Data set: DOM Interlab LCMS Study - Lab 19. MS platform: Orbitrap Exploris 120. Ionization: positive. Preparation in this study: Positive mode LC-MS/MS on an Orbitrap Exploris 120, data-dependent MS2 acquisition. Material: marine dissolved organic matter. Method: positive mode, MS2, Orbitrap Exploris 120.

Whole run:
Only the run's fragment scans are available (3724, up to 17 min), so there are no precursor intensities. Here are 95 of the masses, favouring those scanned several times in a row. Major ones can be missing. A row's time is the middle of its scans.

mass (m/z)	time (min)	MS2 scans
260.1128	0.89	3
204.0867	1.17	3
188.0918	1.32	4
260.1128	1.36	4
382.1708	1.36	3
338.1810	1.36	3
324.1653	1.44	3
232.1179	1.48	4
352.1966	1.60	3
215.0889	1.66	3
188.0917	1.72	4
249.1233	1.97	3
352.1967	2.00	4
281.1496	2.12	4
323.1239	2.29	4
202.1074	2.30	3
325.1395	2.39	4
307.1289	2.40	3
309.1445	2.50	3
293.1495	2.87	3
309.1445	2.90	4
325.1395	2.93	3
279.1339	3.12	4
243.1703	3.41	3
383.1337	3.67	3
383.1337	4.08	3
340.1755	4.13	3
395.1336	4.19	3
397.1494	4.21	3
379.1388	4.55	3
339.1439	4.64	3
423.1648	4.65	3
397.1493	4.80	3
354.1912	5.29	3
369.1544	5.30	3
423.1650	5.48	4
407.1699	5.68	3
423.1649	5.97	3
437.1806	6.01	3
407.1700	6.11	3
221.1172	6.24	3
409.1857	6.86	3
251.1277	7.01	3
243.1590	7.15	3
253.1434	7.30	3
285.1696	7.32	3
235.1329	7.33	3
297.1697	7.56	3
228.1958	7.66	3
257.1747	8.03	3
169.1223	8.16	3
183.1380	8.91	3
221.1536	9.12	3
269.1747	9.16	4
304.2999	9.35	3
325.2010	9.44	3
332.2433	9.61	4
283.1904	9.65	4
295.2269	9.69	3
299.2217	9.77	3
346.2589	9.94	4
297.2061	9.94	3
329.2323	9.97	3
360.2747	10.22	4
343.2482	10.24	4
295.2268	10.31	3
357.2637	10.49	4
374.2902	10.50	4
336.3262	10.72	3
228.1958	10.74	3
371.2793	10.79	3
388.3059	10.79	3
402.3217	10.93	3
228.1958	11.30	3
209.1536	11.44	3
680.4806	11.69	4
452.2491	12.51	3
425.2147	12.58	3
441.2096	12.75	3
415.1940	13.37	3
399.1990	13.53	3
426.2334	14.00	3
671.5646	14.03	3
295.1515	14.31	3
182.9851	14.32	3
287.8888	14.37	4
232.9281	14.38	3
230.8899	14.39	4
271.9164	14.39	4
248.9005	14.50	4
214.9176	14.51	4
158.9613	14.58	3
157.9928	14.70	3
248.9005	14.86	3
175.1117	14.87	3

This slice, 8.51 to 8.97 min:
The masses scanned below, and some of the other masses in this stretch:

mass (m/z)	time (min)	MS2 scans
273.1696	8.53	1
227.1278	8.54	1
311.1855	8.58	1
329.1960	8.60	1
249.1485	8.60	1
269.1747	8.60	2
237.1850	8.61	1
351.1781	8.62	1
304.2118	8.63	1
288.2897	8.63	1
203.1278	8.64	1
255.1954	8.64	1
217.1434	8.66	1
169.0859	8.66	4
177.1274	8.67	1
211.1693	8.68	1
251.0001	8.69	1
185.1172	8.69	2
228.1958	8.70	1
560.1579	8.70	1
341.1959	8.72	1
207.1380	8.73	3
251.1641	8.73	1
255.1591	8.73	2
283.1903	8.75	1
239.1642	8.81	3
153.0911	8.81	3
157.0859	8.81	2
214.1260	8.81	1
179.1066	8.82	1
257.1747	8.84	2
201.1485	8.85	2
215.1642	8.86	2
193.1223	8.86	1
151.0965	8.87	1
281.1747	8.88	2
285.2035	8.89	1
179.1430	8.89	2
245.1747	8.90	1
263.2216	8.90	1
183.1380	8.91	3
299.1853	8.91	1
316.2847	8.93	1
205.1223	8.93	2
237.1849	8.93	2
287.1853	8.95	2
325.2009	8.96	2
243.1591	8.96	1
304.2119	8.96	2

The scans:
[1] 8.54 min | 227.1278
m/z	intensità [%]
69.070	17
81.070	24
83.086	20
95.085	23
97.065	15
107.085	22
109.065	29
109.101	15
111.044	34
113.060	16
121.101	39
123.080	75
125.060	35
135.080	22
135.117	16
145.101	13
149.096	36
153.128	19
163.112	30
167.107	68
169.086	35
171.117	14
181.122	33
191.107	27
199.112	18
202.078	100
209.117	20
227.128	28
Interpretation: Ion C12H19O4+, likely [M+H]+ of C12H18O4; structure open. (p = 0.93).
Peak formulas, by exact mass:
  m/z 69.070 C5H9+
  m/z 81.070 C6H9+
  m/z 83.086 C6H11+
  m/z 95.085 C7H11+
  m/z 97.065 C6H9O+
  m/z 107.085 C8H11+
  m/z 109.065 C7H9O+
  m/z 109.101 C8H13+
  m/z 111.044 C6H7O2+
  m/z 113.060 C6H9O2+
  m/z 125.060 C7H9O2+
  m/z 135.080 C9H11O+ (C3H8O3 lost)
  m/z 135.117 C10H15+ (C2H4O4 lost)
  m/z 145.101 C11H13+
  m/z 149.096 C10H13O+ (C2H6O3 lost)
  m/z 153.128 C10H17O+ (C2H2O3 lost)
  m/z 163.112 C11H15O+ (CH2O2 + H2O lost)
  m/z 167.107 C10H15O2+ (C2H4O2 lost)
  m/z 169.086 C9H13O3+ (C3H6O lost)
  m/z 181.122 C11H17O2+ (CH2O2 lost)
  m/z 191.107 C12H15O2+ (2 H2O lost)
  m/z 209.117 C12H17O3+ (H2O lost)
  m/z 227.128 precursor

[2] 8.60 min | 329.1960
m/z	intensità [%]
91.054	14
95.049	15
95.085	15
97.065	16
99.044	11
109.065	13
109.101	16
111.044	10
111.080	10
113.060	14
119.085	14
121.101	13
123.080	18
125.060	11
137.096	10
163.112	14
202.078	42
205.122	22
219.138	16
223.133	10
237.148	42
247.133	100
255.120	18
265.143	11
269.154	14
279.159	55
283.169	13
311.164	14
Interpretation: Ion C17H29O6+, likely [M+H]+ of C17H28O6; structure open. (p = 0.87).
Peak formulas, by exact mass:
  m/z 91.054 C7H7+
  m/z 95.049 C6H7O+
  m/z 95.085 C7H11+
  m/z 97.065 C6H9O+
  m/z 99.044 C5H7O2+
  m/z 109.065 C7H9O+
  m/z 109.101 C8H13+
  m/z 111.044 C6H7O2+
  m/z 111.080 C7H11O+
  m/z 113.060 C6H9O2+
  m/z 119.085 C9H11+
  m/z 125.060 C7H9O2+
  m/z 163.112 C11H15O+
  m/z 219.138 C14H19O2+
  m/z 223.133 C13H19O3+
  m/z 237.148 C14H21O3+ (C3H8O3 lost)
  m/z 247.133 C15H19O3+
  m/z 265.143 C15H21O4+
  m/z 279.159 C16H23O4+

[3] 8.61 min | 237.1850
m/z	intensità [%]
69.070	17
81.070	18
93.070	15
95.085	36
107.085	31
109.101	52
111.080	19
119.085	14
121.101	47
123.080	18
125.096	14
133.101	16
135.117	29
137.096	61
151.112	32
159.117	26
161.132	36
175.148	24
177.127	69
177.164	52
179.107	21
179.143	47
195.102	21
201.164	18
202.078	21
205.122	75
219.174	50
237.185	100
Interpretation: Composition C15H25O2+; not identified further. (p = 1.00).
Peak formulas, by exact mass:
  m/z 69.070 C5H9+
  m/z 81.070 C6H9+
  m/z 93.070 C7H9+
  m/z 95.085 C7H11+
  m/z 107.085 C8H11+
  m/z 109.101 C8H13+
  m/z 111.080 C7H11O+
  m/z 119.085 C9H11+
  m/z 125.096 C8H13O+
  m/z 133.101 C10H13+
  m/z 135.117 C10H15+
  m/z 151.112 C10H15O+ (C5H10O lost)
  m/z 159.117 C12H15+
  m/z 161.132 C12H17+ (C3H8O2 lost)
  m/z 175.148 C13H19+ (C2H6O2 lost)
  m/z 177.127 C12H17O+ (C3H8O lost)
  m/z 177.164 C13H21+ (C2H4O2 lost)
  m/z 179.107 C11H15O2+ (C4H10 lost)
  m/z 179.143 C12H19O+ (C3H6O lost)
  m/z 201.164 C15H21+ (2 H2O lost)
  m/z 219.174 C15H23O+ (H2O lost)
  m/z 237.185 precursor

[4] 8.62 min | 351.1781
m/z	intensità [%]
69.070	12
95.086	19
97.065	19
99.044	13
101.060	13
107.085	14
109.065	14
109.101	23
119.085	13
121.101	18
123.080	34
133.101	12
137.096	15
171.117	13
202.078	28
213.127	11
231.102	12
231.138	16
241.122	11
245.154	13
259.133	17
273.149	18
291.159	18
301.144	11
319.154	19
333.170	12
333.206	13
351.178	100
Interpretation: Appears at about the same time as scan 2, and the two masses fit one molecule, C17H28O6, as [M+H]+ there and [M+Na]+ here. So this ion is probably C17H28NaO6+.
Peak formulas, by exact mass:
  m/z 69.070 C5H9+
  m/z 95.086 C7H11+
  m/z 97.065 C6H9O+
  m/z 99.044 C5H7O2+
  m/z 101.060 C5H9O2+
  m/z 107.085 C8H11+
  m/z 109.065 C7H9O+
  m/z 109.101 C8H13+
  m/z 119.085 C9H11+
  m/z 133.101 C10H13+
  m/z 171.117 C13H15+
  m/z 213.127 C15H17O+
  m/z 231.102 C14H15O3+
  m/z 231.138 C15H19O2+
  m/z 241.122 C16H17O2+
  m/z 245.154 C16H21O2+
  m/z 259.133 C16H19O3+
  m/z 273.149 C17H21O3+
  m/z 291.159 C17H23O4+
  m/z 351.178 precursor

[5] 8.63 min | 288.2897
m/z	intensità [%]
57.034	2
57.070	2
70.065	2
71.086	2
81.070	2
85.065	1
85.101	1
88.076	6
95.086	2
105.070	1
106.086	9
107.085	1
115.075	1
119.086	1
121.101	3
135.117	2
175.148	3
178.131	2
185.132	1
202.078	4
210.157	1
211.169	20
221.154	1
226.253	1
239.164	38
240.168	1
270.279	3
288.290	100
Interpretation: Composition C17H38NO2+; not identified further.

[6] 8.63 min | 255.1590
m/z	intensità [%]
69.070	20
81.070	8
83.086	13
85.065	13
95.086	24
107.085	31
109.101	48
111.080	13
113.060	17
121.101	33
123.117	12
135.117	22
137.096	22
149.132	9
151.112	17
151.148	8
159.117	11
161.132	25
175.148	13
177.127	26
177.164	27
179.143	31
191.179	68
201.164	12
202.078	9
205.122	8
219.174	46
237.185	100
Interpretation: Ion C14H23O4+, likely [M+H]+ of C14H22O4; structure open. (p = 0.73).
Peak formulas, by exact mass:
  m/z 69.070 C5H9+
  m/z 81.070 C6H9+
  m/z 83.086 C6H11+
  m/z 85.065 C5H9O+
  m/z 95.086 C7H11+
  m/z 107.085 C8H11+
  m/z 109.101 C8H13+
  m/z 111.080 C7H11O+
  m/z 113.060 C6H9O2+
  m/z 123.117 C9H15+
  m/z 135.117 C10H15+
  m/z 149.132 C11H17+
  m/z 151.112 C10H15O+
  m/z 151.148 C11H19+
  m/z 159.117 C12H15+
  m/z 161.132 C12H17+ (C2H6O4 lost)
  m/z 175.148 C13H19+ (CH4O4 lost)
  m/z 177.127 C12H17O+ (C2H6O3 lost)
  m/z 177.164 C13H21+ (CH2O4 lost)
  m/z 179.143 C12H19O+ (C2H4O3 lost)
  m/z 205.122 C13H17O2+

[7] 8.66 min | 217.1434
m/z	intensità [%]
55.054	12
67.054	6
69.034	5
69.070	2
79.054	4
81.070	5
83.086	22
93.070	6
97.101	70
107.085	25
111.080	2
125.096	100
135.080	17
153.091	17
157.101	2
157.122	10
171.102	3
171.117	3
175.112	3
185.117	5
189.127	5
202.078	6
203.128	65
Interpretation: [M+H]+ of C11H20O4, probably Dimethyl azelate, COC(=O)CCCCCCCC(=O)OC. (p = 0.71). Likely class: Fatty Acyls.
Peak formulas, by exact mass:
  m/z 55.054 C4H7+
  m/z 67.054 C5H7+
  m/z 69.034 C4H5O+
  m/z 79.054 C6H7+
  m/z 81.070 C6H9+
  m/z 83.086 C6H11+
  m/z 93.070 C7H9+
  m/z 97.101 C7H13+
  m/z 107.085 C8H11+
  m/z 125.096 C8H13O+ (C3H8O3 lost)
  m/z 135.080 C9H11O+
  m/z 153.091 C9H13O2+
  m/z 157.122 C9H17O2+ (*CCCCCCCC(=O)OC)
  m/z 185.117 C10H17O3+ (CH4O lost)
  m/z 203.128 C10H19O4+ (CH2 lost)
Ranked candidates for C11H20O4 [M+H]+:
  0.71 Dimethyl azelate, COC(=O)CCCCCCCC(=O)OC
  0.04 10-Methoxy-10-oxodecanoic acid, COC(=O)CCCCCCCCC(=O)O
  0.25 something else

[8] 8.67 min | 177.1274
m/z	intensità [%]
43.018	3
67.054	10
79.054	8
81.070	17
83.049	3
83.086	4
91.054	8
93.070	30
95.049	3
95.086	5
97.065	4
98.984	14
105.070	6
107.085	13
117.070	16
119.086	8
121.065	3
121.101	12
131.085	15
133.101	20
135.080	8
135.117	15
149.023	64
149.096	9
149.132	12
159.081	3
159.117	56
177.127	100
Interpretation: Composition C12H17O+; not identified further. (p = 1.00).
Peak formulas, by exact mass:
  m/z 43.018 C2H3O+
  m/z 67.054 C5H7+
  m/z 79.054 C6H7+ (C6H10O lost)
  m/z 81.070 C6H9+ (C6H8O lost)
  m/z 83.049 C5H7O+ (C7H10 lost)
  m/z 83.086 C6H11+ (C6H6O lost)
  m/z 91.054 C7H7+ (C5H10O lost)
  m/z 93.070 C7H9+ (C5H8O lost)
  m/z 95.049 C6H7O+ (C6H10 lost)
  m/z 95.086 C7H11+ (C5H6O lost)
  m/z 97.065 C6H9O+ (C6H8 lost)
  m/z 105.070 C8H9+ (C4H8O lost)
  m/z 107.085 C8H11+ (C4H6O lost)
  m/z 117.070 C9H9+ (C3H8O lost)
  m/z 119.086 C9H11+ (C3H6O lost)
  m/z 121.065 C8H9O+ (C4H8 lost)
  m/z 131.085 C10H11+ (C2H6O lost)
  m/z 133.101 C10H13+ (C2H4O lost)
  m/z 135.080 C9H11O+ (C3H6 lost)
  m/z 135.117 C10H15+ (C2H2O lost)
  m/z 149.096 C10H13O+ (C2H4 lost)
  m/z 149.132 C11H17+ (CO lost)
  m/z 159.117 C12H15+ (H2O lost)
  m/z 177.127 precursor

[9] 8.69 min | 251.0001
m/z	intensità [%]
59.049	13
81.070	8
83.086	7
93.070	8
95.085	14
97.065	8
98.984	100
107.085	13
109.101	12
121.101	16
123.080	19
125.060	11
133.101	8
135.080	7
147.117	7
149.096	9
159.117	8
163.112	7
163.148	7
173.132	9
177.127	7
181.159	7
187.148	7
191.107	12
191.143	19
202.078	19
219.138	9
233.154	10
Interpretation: No confident match or formula.

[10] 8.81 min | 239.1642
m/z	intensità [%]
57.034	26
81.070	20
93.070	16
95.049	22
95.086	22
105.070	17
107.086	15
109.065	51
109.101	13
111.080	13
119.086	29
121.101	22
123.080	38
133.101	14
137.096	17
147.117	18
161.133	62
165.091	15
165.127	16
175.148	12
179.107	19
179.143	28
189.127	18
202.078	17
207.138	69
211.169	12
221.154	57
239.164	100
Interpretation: Level 3: related to the [M+H]+ ion of Methyl jasmonate, CCC=CCC1C(=O)CCC1CC(=O)OC, with +CH2 (+14.0157 Da). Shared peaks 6, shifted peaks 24. So [M+H]+ of C14H22O3. The link is tentative.
Peak formulas, by exact mass:
  m/z 57.034 C3H5O+
  m/z 81.070 C6H9+
  m/z 93.070 C7H9+
  m/z 95.049 C6H7O+
  m/z 95.086 C7H11+
  m/z 105.070 C8H9+
  m/z 107.086 C8H11+
  m/z 109.065 C7H9O+
  m/z 109.101 C8H13+
  m/z 111.080 C7H11O+
  m/z 119.086 C9H11+
  m/z 133.101 C10H13+
  m/z 147.117 C11H15+ (C3H8O3 lost)
  m/z 161.133 C12H17+ (C2H6O3 lost)
  m/z 165.091 C10H13O2+ (C4H10O lost)
  m/z 165.127 C11H17O+ (C3H6O2 lost)
  m/z 175.148 C13H19+ (CH2O2 + H2O lost)
  m/z 179.107 C11H15O2+ (C3H8O lost)
  m/z 179.143 C12H19O+ (C2H4O2 lost)
  m/z 189.127 C13H17O+
  m/z 207.138 C13H19O2+ (CH4O lost)
  m/z 221.154 C14H21O2+ (H2O lost)
  m/z 239.164 precursor

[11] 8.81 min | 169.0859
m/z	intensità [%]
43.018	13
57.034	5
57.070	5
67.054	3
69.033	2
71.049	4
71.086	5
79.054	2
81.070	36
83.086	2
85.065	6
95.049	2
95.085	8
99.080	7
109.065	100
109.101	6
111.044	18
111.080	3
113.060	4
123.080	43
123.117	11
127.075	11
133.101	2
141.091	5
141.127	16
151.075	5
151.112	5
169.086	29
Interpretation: Composition C9H13O3+; not identified further. (p = 1.00).
Peak formulas, by exact mass:
  m/z 43.018 C2H3O+
  m/z 57.034 C3H5O+
  m/z 57.070 C4H9+
  m/z 71.049 C4H7O+ (C5H6O2 lost)
  m/z 71.086 C5H11+ (C4H2O3 lost)
  m/z 81.070 C6H9+ (C3H4O3 lost)
  m/z 85.065 C5H9O+ (C4H4O2 lost)
  m/z 95.085 C7H11+ (C2H2O3 lost)
  m/z 99.080 C6H11O+ (C3H2O2 lost)
  m/z 109.065 C7H9O+ (C2H4O2 lost)
  m/z 111.044 C6H7O2+ (C3H6O lost)
  m/z 113.060 C6H9O2+ (C3H4O lost)
  m/z 127.075 C7H11O2+ (C2H2O lost)
  m/z 141.091 C8H13O2+ (CO lost)
  m/z 151.075 C9H11O2+ (H2O lost)
  m/z 169.086 precursor

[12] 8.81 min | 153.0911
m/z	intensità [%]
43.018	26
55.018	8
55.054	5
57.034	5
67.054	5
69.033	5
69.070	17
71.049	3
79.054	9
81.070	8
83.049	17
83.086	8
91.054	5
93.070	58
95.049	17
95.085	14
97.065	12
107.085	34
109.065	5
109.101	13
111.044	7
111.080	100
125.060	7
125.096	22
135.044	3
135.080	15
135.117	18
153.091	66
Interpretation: Composition C9H13O2+; not identified further. (p = 0.99).
Peak formulas, by exact mass:
  m/z 43.018 C2H3O+
  m/z 55.018 C3H3O+ (C6H10O lost)
  m/z 55.054 C4H7+ (C5H6O2 lost)
  m/z 57.034 C3H5O+ (C6H8O lost)
  m/z 67.054 C5H7+ (C4H6O2 lost)
  m/z 69.033 C4H5O+ (C5H8O lost)
  m/z 69.070 C5H9+ (C4H4O2 lost)
  m/z 79.054 C6H7+ (C3H6O2 lost)
  m/z 81.070 C6H9+ (C3H4O2 lost)
  m/z 83.049 C5H7O+ (C4H6O lost)
  m/z 83.086 C6H11+ (C3H2O2 lost)
  m/z 91.054 C7H7+ (C2H6O2 lost)
  m/z 93.070 C7H9+ (C2H4O2 lost)
  m/z 95.049 C6H7O+ (C3H6O lost)
  m/z 95.085 C7H11+ (C2H2O2 lost)
  m/z 97.065 C6H9O+ (C3H4O lost)
  m/z 107.085 C8H11+ (CH2O2 lost)
  m/z 109.065 C7H9O+ (C2H4O lost)
  m/z 109.101 C8H13+ (CO2 lost)
  m/z 111.044 C6H7O2+ (C3H6 lost)
  m/z 111.080 C7H11O+ (C2H2O lost)
  m/z 125.060 C7H9O2+ (C2H4 lost)
  m/z 125.096 C8H13O+ (CO lost)
  m/z 135.080 C9H11O+ (H2O lost)
  m/z 153.091 precursor

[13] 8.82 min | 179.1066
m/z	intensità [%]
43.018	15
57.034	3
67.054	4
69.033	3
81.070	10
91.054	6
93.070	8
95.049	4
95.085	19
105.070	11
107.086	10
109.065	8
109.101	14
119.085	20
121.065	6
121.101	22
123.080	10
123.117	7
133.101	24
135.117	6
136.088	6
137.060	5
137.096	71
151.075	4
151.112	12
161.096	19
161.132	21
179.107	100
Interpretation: Composition C11H15O2+; not identified further. (p = 1.00).
Peak formulas, by exact mass:
  m/z 43.018 C2H3O+
  m/z 57.034 C3H5O+
  m/z 67.054 C5H7+
  m/z 69.033 C4H5O+
  m/z 81.070 C6H9+ (C5H6O2 lost)
  m/z 91.054 C7H7+ (C4H8O2 lost)
  m/z 93.070 C7H9+ (C4H6O2 lost)
  m/z 95.049 C6H7O+ (C5H8O lost)
  m/z 95.085 C7H11+ (C4H4O2 lost)
  m/z 105.070 C8H9+ (C3H6O2 lost)
  m/z 107.086 C8H11+ (C3H4O2 lost)
  m/z 109.065 C7H9O+ (C4H6O lost)
  m/z 109.101 C8H13+ (C3H2O2 lost)
  m/z 119.085 C9H11+ (C2H4O2 lost)
  m/z 121.065 C8H9O+ (C3H6O lost)
  m/z 123.117 C9H15+ (C2O2 lost)
  m/z 133.101 C10H13+ (CH2O2 lost)
  m/z 135.117 C10H15+ (CO2 lost)
  m/z 137.060 C8H9O2+ (C3H6 lost)
  m/z 151.075 C9H11O2+ (C2H4 lost)
  m/z 151.112 C10H15O+ (CO lost)
  m/z 161.096 C11H13O+ (H2O lost)
  m/z 179.107 precursor

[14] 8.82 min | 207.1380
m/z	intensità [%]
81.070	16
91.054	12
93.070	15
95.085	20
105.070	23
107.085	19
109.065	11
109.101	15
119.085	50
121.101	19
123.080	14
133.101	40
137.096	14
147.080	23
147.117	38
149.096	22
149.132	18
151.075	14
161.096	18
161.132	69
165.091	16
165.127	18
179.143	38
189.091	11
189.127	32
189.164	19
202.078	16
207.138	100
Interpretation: Composition C13H19O2+; not identified further. (p = 1.00).
Peak formulas, by exact mass:
  m/z 81.070 C6H9+
  m/z 91.054 C7H7+
  m/z 93.070 C7H9+
  m/z 95.085 C7H11+
  m/z 105.070 C8H9+
  m/z 107.085 C8H11+
  m/z 109.065 C7H9O+ (C6H10O lost)
  m/z 109.101 C8H13+ (C5H6O2 lost)
  m/z 119.085 C9H11+ (C4H8O2 lost)
  m/z 133.101 C10H13+ (C3H6O2 lost)
  m/z 147.080 C10H11O+ (C3H8O lost)
  m/z 147.117 C11H15+ (C2H4O2 lost)
  m/z 149.096 C10H13O+ (C3H6O lost)
  m/z 149.132 C11H17+ (C2H2O2 lost)
  m/z 151.075 C9H11O2+ (C4H8 lost)
  m/z 161.096 C11H13O+ (C2H6O lost)
  m/z 161.132 C12H17+ (CH2O2 lost)
  m/z 165.091 C10H13O2+ (C3H6 lost)
  m/z 165.127 C11H17O+ (C2H2O lost)
  m/z 179.143 C12H19O+ (CO lost)
  m/z 189.127 C13H17O+ (H2O lost)
  m/z 207.138 precursor

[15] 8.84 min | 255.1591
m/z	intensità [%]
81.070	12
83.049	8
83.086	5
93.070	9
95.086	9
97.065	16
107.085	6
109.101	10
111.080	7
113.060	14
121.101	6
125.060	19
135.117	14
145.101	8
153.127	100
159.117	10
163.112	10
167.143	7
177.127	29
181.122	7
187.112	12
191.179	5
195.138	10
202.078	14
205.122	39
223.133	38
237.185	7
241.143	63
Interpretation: Composition C14H23O4+; not identified further. (p = 1.00).
Peak formulas, by exact mass:
  m/z 81.070 C6H9+
  m/z 83.049 C5H7O+
  m/z 83.086 C6H11+
  m/z 93.070 C7H9+
  m/z 95.086 C7H11+
  m/z 97.065 C6H9O+
  m/z 107.085 C8H11+
  m/z 109.101 C8H13+
  m/z 111.080 C7H11O+
  m/z 113.060 C6H9O2+
  m/z 125.060 C7H9O2+
  m/z 135.117 C10H15+
  m/z 145.101 C11H13+
  m/z 153.127 C10H17O+
  m/z 159.117 C12H15+
  m/z 163.112 C11H15O+ (C3H8O3 lost)
  m/z 167.143 C11H19O+ (C3H4O3 lost)
  m/z 177.127 C12H17O+ (C2H6O3 lost)
  m/z 181.122 C11H17O2+ (C3H6O2 lost)
  m/z 187.112 C13H15O+
  m/z 195.138 C12H19O2+ (C2H4O2 lost)
  m/z 205.122 C13H17O2+
  m/z 223.133 C13H19O3+ (CH4O lost)
  m/z 241.143 C13H21O4+ (CH2 lost)

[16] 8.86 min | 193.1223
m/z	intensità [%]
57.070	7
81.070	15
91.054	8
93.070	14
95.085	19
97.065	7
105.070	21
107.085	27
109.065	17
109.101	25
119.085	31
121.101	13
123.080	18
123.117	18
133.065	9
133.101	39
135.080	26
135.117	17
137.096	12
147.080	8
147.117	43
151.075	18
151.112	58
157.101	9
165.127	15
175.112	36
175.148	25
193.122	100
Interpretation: Composition C12H17O2+; not identified further. (p = 1.00).
Peak formulas, by exact mass:
  m/z 57.070 C4H9+
  m/z 81.070 C6H9+
  m/z 91.054 C7H7+
  m/z 93.070 C7H9+
  m/z 95.085 C7H11+ (C5H6O2 lost)
  m/z 97.065 C6H9O+ (C6H8O lost)
  m/z 105.070 C8H9+ (C4H8O2 lost)
  m/z 107.085 C8H11+ (C4H6O2 lost)
  m/z 109.065 C7H9O+ (C5H8O lost)
  m/z 109.101 C8H13+ (C4H4O2 lost)
  m/z 119.085 C9H11+ (C3H6O2 lost)
  m/z 123.117 C9H15+ (C3H2O2 lost)
  m/z 133.065 C9H9O+ (C3H8O lost)
  m/z 133.101 C10H13+ (C2H4O2 lost)
  m/z 135.080 C9H11O+ (C3H6O lost)
  m/z 135.117 C10H15+ (C2H2O2 lost)
  m/z 147.080 C10H11O+ (C2H6O lost)
  m/z 147.117 C11H15+ (CH2O2 lost)
  m/z 151.075 C9H11O2+ (C3H6 lost)
  m/z 151.112 C10H15O+ (C2H2O lost)
  m/z 157.101 C12H13+ (2 H2O lost)
  m/z 165.127 C11H17O+ (CO lost)
  m/z 175.112 C12H15O+ (H2O lost)
  m/z 193.122 precursor

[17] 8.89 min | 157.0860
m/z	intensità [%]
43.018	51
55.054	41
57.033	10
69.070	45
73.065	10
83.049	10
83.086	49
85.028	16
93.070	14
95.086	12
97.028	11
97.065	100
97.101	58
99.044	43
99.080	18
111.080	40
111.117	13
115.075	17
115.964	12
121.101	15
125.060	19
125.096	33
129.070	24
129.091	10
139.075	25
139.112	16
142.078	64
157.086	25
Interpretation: Ion C8H13O3+, likely [M+H]+ of C8H12O3; structure open. (p = 0.92).
Peak formulas, by exact mass:
  m/z 43.018 C2H3O+
  m/z 55.054 C4H7+
  m/z 57.033 C3H5O+
  m/z 69.070 C5H9+ (C3H4O3 lost)
  m/z 73.065 C4H9O+ (C4H4O2 lost)
  m/z 83.049 C5H7O+ (C3H6O2 lost)
  m/z 83.086 C6H11+ (C2H2O3 lost)
  m/z 85.028 C4H5O2+ (C4H8O lost)
  m/z 93.070 C7H9+ (CH2O2 + H2O lost)
  m/z 95.086 C7H11+ (CH2O3 lost)
  m/z 97.028 C5H5O2+ (C3H8O lost)
  m/z 97.065 C6H9O+ (C2H4O2 lost)
  m/z 99.044 C5H7O2+ (C3H6O lost)
  m/z 99.080 C6H11O+ (C2H2O2 lost)
  m/z 111.080 C7H11O+ (CH2O2 lost)
  m/z 115.075 C6H11O2+ (C2H2O lost)
  m/z 125.060 C7H9O2+ (CH4O lost)
  m/z 129.091 C7H13O2+ (CO lost)
  m/z 139.075 C8H11O2+ (H2O lost)
  m/z 157.086 precursor

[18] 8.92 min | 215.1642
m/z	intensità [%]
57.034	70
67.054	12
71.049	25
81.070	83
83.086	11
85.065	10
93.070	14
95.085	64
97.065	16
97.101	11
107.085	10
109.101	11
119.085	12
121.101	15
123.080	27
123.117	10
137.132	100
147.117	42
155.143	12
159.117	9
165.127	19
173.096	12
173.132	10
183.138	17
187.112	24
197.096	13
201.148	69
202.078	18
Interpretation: Ion C12H23O3+, likely [M+H]+ of C12H22O3; structure open. (p = 0.99).
Peak formulas, by exact mass:
  m/z 57.034 C3H5O+
  m/z 67.054 C5H7+
  m/z 71.049 C4H7O+
  m/z 81.070 C6H9+
  m/z 83.086 C6H11+
  m/z 85.065 C5H9O+
  m/z 93.070 C7H9+
  m/z 95.085 C7H11+
  m/z 97.065 C6H9O+
  m/z 97.101 C7H13+
  m/z 107.085 C8H11+
  m/z 109.101 C8H13+
  m/z 119.085 C9H11+
  m/z 123.117 C9H15+ (C3H8O3 lost)
  m/z 137.132 C10H17+ (C2H6O3 lost)
  m/z 147.117 C11H15+
  m/z 155.143 C10H19O+ (C2H4O2 lost)
  m/z 165.127 C11H17O+
  m/z 183.138 C11H19O2+ (CH4O lost)
  m/z 201.148 C11H21O3+ (CH2 lost)

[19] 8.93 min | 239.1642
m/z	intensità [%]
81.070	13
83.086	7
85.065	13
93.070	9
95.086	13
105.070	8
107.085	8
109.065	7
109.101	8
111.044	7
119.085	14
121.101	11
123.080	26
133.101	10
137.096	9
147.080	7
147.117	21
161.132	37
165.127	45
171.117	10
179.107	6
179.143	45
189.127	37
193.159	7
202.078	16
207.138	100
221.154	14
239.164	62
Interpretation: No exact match. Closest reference: Methyl jasmonate, CCC=CCC1C(=O)CCC1CC(=O)OC ([M+H]+ 225.1485), shifted by +14.0157 (+CH2). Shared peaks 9, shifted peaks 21. That gives C14H22O3 ([M+H]+). Suggests one more CH2 (methylated form or homolog). The formula is firmer than the structure.
Peak formulas, by exact mass:
  m/z 81.070 C6H9+
  m/z 83.086 C6H11+
  m/z 85.065 C5H9O+
  m/z 93.070 C7H9+
  m/z 95.086 C7H11+
  m/z 105.070 C8H9+
  m/z 107.085 C8H11+
  m/z 109.065 C7H9O+
  m/z 109.101 C8H13+
  m/z 119.085 C9H11+
  m/z 133.101 C10H13+
  m/z 147.117 C11H15+ (C3H8O3 lost)
  m/z 161.132 C12H17+ (C2H6O3 lost)
  m/z 165.127 C11H17O+ (C3H6O2 lost)
  m/z 179.107 C11H15O2+ (C3H8O lost)
  m/z 179.143 C12H19O+ (C2H4O2 lost)
  m/z 189.127 C13H17O+
  m/z 207.138 C13H19O2+ (CH4O lost)
  m/z 221.154 C14H21O2+ (H2O lost)
  m/z 239.164 precursor

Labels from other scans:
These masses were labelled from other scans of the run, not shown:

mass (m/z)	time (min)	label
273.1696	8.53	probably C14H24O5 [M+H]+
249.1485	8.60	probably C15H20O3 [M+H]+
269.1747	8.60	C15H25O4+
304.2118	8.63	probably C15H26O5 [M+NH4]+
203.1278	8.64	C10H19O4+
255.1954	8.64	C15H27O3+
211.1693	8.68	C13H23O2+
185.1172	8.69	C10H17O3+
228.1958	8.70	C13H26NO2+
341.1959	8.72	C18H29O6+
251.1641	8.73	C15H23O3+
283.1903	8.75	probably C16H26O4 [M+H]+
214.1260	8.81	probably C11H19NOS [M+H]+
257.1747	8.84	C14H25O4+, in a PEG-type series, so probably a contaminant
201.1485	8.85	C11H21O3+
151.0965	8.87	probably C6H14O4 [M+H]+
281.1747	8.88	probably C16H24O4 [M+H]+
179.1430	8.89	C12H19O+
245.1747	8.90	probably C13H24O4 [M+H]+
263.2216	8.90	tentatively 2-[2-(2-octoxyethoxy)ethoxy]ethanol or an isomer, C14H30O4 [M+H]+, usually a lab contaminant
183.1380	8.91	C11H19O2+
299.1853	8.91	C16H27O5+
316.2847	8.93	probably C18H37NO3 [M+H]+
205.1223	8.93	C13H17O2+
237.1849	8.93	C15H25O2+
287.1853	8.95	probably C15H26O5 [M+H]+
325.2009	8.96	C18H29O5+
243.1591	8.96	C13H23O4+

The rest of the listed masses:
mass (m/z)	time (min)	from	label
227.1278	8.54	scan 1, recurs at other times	probably C12H18O4 [M+H]+ (perhaps background, or a peak's tail)
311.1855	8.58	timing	probably [M+H-H2O]+ of the molecule that gives 329.1960 (C17H28O6)
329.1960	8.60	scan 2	probably C17H28O6 [M+H]+
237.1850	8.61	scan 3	C15H25O2+
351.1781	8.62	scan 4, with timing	probably [M+Na]+ of the molecule that gives 329.1960 (C17H28O6)
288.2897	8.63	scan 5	probably C17H38NO2+
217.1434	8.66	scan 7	likely Dimethyl azelate, C11H20O4 [M+H]+
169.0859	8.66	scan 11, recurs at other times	C9H13O3+ (perhaps background, or a peak's tail)
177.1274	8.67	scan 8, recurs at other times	C12H17O+ (perhaps background, or a peak's tail)
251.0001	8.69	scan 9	unknown
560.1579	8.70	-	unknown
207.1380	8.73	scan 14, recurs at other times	C13H19O2+ (perhaps background, or a peak's tail)
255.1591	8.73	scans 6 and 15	probably C14H22O4 [M+H]+
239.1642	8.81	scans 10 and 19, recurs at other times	probably C14H22O3 [M+H]+ (perhaps background, or a peak's tail)
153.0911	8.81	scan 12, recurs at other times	C9H13O2+ (perhaps background, or a peak's tail)
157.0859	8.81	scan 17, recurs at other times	probably C8H12O3 [M+H]+ (perhaps background, or a peak's tail)
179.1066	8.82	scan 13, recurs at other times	C11H15O2+ (perhaps background, or a peak's tail)
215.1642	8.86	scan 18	probably C12H22O3 [M+H]+
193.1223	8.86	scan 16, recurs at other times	C12H17O2+ (perhaps background, or a peak's tail)
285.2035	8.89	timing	probably [M+Na]+ of the molecule that gives 263.2216 (tentatively 2-[2-(2-octoxyethoxy)ethoxy]ethanol or an isomer), usually a lab contaminant
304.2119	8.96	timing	probably [M+NH4]+ of the molecule that gives 287.1853 (C15H26O5)

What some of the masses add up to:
- At 8.60 min, 3 masses probably come from one molecule, C17H28O6: 329.1960 [M+H]+, 351.1781 [M+Na]+ and 311.1855 [M+H-H2O]+.
- At 8.90 min, 2 masses probably come from one molecule, tentatively 2-[2-(2-octoxyethoxy)ethoxy]ethanol or an isomer (C14H30O4), usually a lab contaminant: 263.2216 [M+H]+ and 285.2035 [M+Na]+.
- At 8.95 min, 2 masses probably come from one molecule, C15H26O5: 287.1853 [M+H]+ and 304.2119 [M+NH4]+.